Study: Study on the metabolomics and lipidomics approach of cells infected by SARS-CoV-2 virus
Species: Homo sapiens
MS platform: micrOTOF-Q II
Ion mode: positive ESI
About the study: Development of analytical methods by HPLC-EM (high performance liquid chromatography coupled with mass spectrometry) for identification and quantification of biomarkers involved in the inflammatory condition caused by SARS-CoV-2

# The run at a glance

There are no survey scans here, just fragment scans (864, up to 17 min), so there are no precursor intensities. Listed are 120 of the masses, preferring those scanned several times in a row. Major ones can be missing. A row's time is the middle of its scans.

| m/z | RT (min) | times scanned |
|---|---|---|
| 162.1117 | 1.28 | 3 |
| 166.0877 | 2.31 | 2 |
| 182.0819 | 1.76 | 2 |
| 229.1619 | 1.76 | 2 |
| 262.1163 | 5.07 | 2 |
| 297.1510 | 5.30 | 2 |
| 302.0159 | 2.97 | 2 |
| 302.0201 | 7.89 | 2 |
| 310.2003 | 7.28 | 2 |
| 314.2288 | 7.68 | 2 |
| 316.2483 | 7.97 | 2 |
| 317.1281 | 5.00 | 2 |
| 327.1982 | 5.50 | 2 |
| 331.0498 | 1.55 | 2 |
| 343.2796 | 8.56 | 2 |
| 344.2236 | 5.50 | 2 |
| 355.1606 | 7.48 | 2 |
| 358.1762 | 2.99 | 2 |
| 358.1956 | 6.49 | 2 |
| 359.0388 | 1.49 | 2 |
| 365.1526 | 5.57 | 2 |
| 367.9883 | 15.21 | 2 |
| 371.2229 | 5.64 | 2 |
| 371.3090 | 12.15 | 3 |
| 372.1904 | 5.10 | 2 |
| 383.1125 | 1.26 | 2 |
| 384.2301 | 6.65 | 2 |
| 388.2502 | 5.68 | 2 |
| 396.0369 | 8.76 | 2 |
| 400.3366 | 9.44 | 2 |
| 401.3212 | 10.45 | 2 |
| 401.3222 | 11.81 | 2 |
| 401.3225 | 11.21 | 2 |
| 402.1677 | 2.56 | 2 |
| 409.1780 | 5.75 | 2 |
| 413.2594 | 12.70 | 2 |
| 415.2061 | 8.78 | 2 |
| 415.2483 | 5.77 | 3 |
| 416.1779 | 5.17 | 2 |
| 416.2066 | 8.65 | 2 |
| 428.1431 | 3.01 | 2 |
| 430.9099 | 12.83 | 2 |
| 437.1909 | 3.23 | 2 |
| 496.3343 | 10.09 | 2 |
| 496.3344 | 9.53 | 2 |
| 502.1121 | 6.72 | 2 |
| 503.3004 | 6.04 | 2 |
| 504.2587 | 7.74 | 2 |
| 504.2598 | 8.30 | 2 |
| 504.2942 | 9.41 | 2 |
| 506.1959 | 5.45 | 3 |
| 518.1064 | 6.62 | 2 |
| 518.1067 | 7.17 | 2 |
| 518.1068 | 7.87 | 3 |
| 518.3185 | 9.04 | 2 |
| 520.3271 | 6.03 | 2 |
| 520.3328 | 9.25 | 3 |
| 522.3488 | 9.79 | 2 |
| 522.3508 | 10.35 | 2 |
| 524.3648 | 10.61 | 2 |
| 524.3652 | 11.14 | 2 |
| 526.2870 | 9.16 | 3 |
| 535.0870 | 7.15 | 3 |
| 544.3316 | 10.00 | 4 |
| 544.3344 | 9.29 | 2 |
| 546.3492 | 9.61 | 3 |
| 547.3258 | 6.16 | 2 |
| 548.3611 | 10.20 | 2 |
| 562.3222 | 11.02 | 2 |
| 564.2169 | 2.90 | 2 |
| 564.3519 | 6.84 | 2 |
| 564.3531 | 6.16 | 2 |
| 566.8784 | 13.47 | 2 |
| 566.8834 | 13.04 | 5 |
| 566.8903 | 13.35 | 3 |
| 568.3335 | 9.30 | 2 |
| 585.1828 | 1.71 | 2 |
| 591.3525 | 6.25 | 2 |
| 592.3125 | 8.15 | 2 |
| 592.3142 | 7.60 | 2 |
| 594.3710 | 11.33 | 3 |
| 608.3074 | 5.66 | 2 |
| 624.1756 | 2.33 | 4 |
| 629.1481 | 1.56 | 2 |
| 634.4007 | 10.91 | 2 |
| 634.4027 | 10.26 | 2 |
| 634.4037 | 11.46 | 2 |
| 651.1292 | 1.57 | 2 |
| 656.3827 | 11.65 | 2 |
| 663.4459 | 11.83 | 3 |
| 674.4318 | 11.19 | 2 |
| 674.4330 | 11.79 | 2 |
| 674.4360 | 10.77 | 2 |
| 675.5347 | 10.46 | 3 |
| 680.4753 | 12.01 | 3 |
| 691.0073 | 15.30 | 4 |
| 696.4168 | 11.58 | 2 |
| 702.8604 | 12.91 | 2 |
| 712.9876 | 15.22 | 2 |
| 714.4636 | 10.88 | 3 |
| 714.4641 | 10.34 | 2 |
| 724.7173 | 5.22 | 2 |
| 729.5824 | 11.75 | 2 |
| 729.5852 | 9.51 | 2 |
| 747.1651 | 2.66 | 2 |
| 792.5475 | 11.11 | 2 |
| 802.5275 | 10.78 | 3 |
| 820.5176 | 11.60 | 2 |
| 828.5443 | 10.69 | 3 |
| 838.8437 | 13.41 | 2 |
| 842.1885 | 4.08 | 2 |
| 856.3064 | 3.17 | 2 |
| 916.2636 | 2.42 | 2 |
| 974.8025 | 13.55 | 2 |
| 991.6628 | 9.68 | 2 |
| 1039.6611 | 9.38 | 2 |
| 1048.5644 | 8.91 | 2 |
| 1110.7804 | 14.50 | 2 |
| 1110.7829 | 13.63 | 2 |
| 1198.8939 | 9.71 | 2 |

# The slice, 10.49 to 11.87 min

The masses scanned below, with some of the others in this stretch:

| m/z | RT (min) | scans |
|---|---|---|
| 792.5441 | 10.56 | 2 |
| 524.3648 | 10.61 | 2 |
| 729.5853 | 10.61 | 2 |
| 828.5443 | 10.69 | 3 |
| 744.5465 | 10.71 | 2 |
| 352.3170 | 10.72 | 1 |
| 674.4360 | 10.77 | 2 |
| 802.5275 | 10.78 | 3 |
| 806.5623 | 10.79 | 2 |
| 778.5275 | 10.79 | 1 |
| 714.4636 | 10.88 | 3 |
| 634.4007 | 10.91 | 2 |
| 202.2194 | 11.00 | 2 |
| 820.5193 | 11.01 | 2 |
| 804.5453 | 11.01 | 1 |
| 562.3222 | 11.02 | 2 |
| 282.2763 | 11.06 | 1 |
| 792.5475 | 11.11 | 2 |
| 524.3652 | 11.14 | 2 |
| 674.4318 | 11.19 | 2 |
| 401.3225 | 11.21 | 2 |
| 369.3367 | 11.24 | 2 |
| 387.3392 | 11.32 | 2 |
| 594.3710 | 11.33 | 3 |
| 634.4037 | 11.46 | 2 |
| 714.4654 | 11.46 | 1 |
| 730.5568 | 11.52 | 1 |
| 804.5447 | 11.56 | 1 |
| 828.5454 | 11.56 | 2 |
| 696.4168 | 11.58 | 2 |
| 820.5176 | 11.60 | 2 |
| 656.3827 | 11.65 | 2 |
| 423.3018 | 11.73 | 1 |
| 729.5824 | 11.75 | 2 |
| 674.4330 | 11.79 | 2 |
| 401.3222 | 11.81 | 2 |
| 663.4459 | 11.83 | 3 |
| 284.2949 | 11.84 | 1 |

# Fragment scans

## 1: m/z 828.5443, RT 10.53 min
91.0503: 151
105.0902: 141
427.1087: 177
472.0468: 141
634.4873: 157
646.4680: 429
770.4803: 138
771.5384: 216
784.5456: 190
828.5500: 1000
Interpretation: Composition C46H80NNaO8P+; not identified further. Another ion of the same compound would help confirm this.

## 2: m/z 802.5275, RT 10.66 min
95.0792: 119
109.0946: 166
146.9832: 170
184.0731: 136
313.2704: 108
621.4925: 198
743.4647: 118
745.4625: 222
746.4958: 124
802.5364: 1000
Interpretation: Tentatively the lipid PC O-36:6;O (C44H78NO8P, [M+Na]+).
Annotated peaks:
  m/z 802.5364 precursor
  m/z 745.4625 C40H69NNaO8P+•
  m/z 621.4925 C36H71NaO4P+
  m/z 313.2704 C19H37O3+
  m/z 146.9832 C4H4O4P+

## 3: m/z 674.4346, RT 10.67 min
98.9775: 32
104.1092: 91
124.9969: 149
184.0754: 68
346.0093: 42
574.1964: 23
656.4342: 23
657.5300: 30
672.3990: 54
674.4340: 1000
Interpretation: Ion formula probably C35H65NO9P+.

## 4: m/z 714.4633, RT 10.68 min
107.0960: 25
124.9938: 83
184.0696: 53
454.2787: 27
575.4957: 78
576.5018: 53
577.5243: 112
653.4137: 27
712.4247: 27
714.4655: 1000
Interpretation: Ion formula probably C38H69NO9P+. A better scan would help confirm this.

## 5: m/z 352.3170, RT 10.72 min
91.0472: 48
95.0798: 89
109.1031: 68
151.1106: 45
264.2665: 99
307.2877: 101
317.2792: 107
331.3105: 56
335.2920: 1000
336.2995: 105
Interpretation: Ion formula probably C22H42NO2+.
Annotated peaks:
  m/z 335.2920 C22H39O2+ (loss of NH3)
  m/z 264.2665 C18H34N+ (loss of C4H8O2)
  m/z 151.1106 C10H15O+

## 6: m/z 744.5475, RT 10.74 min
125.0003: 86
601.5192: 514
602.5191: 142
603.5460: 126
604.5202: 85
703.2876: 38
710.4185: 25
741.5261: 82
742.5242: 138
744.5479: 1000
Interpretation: Likely formula C41H78NO8P ([M+H]+, ion C41H79NO8P+). Class: Glycerophospholipids.
Possible structures for C41H75O8P [M+NH4]+ (probability):
  CCCCCC=CCC=CCCCCCCCC(=O)OC(COC(=O)CCCCCCCC=CCCCCCCCC)COP(=O)(O)OCC, p=0.15
  CCCCCC=CCC=CCC=CCCCCCCC(=O)OC(COC(=O)CCCCCCCCCCCCCCC)COP(=O)(O)OCC, p=0.09
  not listed, p=0.76
Annotated peaks:
  m/z 744.5479 precursor
  m/z 603.5460 C36H76O4P+
  m/z 601.5192 C39H69O4+

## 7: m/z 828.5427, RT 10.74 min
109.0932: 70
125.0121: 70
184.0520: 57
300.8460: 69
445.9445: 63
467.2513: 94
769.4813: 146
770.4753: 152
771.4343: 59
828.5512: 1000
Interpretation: Composition C46H80NNaO8P+; not identified further. Another ion of the same compound would help confirm this.

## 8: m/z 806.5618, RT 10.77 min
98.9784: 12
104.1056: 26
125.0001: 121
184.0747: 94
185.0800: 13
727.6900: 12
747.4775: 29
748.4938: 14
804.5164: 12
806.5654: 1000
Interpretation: Likely formula C46H80NO8P ([M+H]+, ion C46H81NO8P+). Class: Glycerophospholipids.
Annotated peaks:
  m/z 806.5654 precursor
  m/z 184.0747 C12H10NO+
  m/z 125.0001 C2H6O4P+
  m/z 104.1056 C5H14NO+

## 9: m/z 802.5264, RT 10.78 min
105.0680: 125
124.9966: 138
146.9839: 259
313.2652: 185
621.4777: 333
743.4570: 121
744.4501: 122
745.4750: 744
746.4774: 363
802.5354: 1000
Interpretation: Likely formula C44H78NO8P ([M+Na]+, ion C44H78NNaO8P+). Class: Glycerophospholipids.
Annotated peaks:
  m/z 802.5354 precursor
  m/z 745.4750 C41H71NaO8P+ (loss of C3H7N)
  m/z 744.4501 C40H68NNaO8P+ (loss of C4H10)
  m/z 743.4570 C41H69NaO8P+ (loss of C3H9N)
  m/z 146.9839 C4H4O4P+

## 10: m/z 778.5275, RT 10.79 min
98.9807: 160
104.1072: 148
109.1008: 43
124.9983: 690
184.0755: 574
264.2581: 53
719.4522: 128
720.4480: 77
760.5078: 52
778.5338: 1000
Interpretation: Likely formula C44H76NO8P ([M+H]+, ion C44H77NO8P+). Class: Glycerophospholipids.
Annotated peaks:
  m/z 778.5338 precursor
  m/z 184.0755 C12H10NO+
  m/z 124.9983 C2H6O4P+
  m/z 109.1008 C8H13+
  m/z 104.1072 C5H14NO+

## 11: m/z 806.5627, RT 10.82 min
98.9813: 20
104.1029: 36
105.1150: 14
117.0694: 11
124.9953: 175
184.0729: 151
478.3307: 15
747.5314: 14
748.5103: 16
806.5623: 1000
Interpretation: Level 3: PC 38:6 | C46H80NO8P | [M+H]+. Only the total of carbons and double bonds is known.
Annotated peaks:
  m/z 806.5623 precursor
  m/z 747.5314 C44H76O7P+ (loss of C2H5NO)
  m/z 184.0729 C5H15NO4P+
  m/z 117.0694 C9H9+

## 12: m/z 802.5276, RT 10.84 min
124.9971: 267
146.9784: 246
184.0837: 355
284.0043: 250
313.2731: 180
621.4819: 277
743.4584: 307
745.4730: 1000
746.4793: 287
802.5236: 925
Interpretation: Neutral losses: C3H9N to 743.4584. Formula: undetermined. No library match.

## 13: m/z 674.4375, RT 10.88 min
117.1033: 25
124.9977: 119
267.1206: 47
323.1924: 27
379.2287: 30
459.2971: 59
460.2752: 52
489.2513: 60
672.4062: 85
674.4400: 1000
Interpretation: Ion formula probably C35H65NO9P+. A better scan would help confirm this.

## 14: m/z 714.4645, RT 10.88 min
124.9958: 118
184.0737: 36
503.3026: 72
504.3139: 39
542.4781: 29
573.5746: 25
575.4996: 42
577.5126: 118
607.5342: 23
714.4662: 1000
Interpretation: Probably PS 32:2, C38H70NO10P, as [M+H-H2O]+.

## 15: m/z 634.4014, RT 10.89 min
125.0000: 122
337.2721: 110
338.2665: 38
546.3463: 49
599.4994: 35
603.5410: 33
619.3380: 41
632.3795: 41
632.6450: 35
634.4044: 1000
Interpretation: Ion formula probably C32H61NO9P+. A better scan would help confirm this.

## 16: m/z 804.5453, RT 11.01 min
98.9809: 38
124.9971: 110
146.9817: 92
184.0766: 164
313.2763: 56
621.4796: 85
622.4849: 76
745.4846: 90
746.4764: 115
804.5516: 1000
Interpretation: Ion formula probably C44H80NNaO8P+. Class: Glycerophospholipids.
Annotated peaks:
  m/z 804.5516 precursor
  m/z 746.4764 C41H72NaO8P+•
  m/z 313.2763 C22H35N+•
  m/z 146.9817 C2H5NaO4P+

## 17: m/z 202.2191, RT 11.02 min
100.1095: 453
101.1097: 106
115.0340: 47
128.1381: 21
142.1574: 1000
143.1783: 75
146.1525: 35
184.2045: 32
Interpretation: Formula: undetermined. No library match.

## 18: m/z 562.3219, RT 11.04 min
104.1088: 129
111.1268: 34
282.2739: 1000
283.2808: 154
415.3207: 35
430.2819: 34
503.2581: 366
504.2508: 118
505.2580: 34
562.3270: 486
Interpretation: Ion formula probably C26H54KNO7P+. Another ion of the same compound would help confirm this. Much of the strong signal is not assigned to this ion.

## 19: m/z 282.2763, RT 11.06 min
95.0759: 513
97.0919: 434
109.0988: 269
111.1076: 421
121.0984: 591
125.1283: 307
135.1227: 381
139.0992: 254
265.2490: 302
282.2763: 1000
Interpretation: Ion formula probably C18H36NO+. Much of the strong signal is not assigned to this ion.

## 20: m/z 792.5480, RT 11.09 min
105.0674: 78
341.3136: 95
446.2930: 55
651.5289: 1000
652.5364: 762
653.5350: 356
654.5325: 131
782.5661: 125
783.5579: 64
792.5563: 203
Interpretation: Lipid: PE 40:6 (C45H78NO8P, [M+H]+).

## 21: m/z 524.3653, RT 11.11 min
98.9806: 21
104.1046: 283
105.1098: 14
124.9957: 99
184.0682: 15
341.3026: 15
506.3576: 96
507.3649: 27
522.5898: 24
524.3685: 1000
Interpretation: Composition C26H55NO7P+; not identified further.

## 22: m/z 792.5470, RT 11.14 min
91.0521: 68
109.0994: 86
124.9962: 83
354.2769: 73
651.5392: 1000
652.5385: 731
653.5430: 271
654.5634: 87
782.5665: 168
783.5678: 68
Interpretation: Composition C45H79NO8P+; not identified further.

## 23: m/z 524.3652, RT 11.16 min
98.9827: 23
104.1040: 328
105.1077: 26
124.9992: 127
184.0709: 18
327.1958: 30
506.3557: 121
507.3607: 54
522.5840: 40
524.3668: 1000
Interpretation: Composition C26H55NO7P+; not identified further.

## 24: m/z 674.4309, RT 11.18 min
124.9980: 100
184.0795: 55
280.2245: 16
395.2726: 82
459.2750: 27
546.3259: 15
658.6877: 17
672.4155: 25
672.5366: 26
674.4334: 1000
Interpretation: Ion formula probably C35H65NO9P+. A better scan would help confirm this.

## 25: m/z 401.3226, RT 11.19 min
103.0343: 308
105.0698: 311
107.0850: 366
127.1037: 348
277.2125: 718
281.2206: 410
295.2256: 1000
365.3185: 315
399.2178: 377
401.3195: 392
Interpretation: Fragments with one fitting formula: 107.0850 C8H11+, 105.0698 C8H9+. Formula: undetermined. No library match.

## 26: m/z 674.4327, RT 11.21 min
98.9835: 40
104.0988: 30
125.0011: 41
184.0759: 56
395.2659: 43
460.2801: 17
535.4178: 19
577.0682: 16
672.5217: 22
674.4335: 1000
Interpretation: Ion formula probably C35H65NO9P+.

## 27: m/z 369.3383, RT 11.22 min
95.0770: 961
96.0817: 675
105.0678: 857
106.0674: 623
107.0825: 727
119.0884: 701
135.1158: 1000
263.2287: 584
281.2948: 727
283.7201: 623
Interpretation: Fragments with one fitting formula: 135.1158 C10H15+. Formula: undetermined. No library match.

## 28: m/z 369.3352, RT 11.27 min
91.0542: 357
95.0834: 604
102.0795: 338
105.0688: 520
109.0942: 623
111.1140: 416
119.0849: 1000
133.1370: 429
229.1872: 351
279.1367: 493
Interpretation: Fragments with one fitting formula: 119.0849 C9H11+, 105.0688 C8H9+, 91.0542 C7H7+. Formula: undetermined. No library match.

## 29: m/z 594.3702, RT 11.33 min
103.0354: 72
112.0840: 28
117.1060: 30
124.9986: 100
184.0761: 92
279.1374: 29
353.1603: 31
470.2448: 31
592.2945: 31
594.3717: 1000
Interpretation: Ion formula probably C29H57NO9P+.

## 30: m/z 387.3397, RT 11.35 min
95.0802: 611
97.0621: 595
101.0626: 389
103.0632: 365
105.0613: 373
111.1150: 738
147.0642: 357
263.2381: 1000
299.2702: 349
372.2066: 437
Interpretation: Formula: undetermined. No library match.

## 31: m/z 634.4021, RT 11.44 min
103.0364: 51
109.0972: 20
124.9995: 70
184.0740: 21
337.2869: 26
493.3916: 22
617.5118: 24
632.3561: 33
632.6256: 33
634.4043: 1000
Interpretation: Ion formula probably C32H61NO9P+.

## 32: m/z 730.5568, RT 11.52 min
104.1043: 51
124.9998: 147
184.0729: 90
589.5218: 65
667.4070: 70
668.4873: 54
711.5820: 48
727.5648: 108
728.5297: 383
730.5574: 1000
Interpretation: Formula: undetermined. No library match.

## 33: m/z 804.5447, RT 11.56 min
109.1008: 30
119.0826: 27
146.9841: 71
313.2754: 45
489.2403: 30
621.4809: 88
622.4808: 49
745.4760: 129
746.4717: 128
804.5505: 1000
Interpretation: Likely formula C44H80NO8P ([M+Na]+, ion C44H80NNaO8P+). Class: Glycerophospholipids.
Annotated peaks:
  m/z 804.5505 precursor
  m/z 746.4717 C40H70NNaO8P+ (loss of C4H10)
  m/z 745.4760 C41H71NaO8P+ (loss of C3H9N)
  m/z 313.2754 C22H35N+•
  m/z 146.9841 C4H4O4P+
  m/z 109.1008 C8H13+

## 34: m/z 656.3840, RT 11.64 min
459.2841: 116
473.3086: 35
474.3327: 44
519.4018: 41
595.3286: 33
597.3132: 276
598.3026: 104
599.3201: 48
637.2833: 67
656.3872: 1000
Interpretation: Neutral losses: C3H9N to 597.3132. Formula: undetermined. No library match.

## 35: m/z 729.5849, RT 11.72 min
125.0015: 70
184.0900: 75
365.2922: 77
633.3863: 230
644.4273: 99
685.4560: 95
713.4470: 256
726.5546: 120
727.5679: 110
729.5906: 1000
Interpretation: Ion formula probably C41H82N2O6P+.

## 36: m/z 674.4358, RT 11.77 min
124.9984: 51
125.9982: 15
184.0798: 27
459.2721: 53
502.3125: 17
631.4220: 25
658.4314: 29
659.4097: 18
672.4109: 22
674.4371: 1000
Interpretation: Ion formula probably C35H65NO9P+. A better scan would help confirm this.

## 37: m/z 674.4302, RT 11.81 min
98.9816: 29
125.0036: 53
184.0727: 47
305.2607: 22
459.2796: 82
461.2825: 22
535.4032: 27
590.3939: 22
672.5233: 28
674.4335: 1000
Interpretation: Ion formula probably C35H65NO9P+. A better scan would help confirm this.

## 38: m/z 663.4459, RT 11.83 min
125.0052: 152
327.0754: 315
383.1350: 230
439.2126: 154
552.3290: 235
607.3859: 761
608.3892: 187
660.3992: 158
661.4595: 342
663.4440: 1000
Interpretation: Neutral losses: C4H8 to 607.3859. Formula: undetermined. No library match.

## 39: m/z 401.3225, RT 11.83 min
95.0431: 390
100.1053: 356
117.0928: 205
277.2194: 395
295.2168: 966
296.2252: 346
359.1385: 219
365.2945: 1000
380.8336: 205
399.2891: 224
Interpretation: Formula: undetermined. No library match.

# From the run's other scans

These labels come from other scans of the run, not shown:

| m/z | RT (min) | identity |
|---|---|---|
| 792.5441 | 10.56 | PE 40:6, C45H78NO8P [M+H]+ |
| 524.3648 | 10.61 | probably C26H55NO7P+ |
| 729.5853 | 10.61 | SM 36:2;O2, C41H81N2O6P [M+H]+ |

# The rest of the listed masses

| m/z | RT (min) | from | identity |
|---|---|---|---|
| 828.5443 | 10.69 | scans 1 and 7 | probably C46H80NNaO8P+ |
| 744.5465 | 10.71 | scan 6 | probably C41H78NO8P [M+H]+ |
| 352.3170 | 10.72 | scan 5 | tentatively C22H42NO2+ |
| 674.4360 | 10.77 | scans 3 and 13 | tentatively C35H65NO9P+ |
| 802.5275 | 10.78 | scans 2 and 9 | tentatively PC O-36:6;O, C44H78NO8P [M+Na]+ |
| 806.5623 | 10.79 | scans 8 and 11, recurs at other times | PC 38:6, C46H80NO8P [M+H]+ (perhaps background, or a peak's tail) |
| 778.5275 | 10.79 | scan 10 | probably C44H76NO8P [M+H]+ |
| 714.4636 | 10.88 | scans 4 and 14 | likely PS 32:2, C38H70NO10P [M+H-H2O]+ |
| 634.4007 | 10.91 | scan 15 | tentatively C32H61NO9P+ |
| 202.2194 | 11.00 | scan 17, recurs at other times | no label (perhaps background, or a peak's tail) |
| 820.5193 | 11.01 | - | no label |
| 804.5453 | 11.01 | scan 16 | tentatively C44H80NNaO8P+ |
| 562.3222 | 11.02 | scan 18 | tentatively C26H54KNO7P+ (the spectrum may be mixed) |
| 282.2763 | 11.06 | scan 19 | tentatively C18H36NO+ (the spectrum may be mixed) |
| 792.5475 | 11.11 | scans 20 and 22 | PE 40:6, C45H78NO8P [M+H]+ |
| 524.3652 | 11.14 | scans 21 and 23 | probably C26H55NO7P+ |
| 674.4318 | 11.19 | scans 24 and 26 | tentatively C35H65NO9P+ |
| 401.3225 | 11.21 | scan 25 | no label |
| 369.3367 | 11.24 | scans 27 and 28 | no label |
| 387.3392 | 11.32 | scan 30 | no label |
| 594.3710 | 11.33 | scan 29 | tentatively C29H57NO9P+ |
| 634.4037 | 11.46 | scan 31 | tentatively C32H61NO9P+ |
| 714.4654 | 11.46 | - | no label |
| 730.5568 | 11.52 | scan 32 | no label |
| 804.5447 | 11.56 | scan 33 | probably C44H80NO8P [M+Na]+ |
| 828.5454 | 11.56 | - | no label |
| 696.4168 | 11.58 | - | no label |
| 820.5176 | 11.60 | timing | probably [M+K]+ of the molecule that gives 804.5447 (C44H80NO8P) |
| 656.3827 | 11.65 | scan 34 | no label |
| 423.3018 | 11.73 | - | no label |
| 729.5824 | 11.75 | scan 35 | tentatively C41H82N2O6P+ |
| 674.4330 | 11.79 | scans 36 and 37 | tentatively C35H65NO9P+ |
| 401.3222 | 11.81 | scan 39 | no label |
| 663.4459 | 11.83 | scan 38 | no label |
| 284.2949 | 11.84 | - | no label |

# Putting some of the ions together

- At 11.56 min, 2 masses probably come from one molecule, C44H80NO8P: 804.5447 [M+Na]+ and 820.5176 [M+K]+.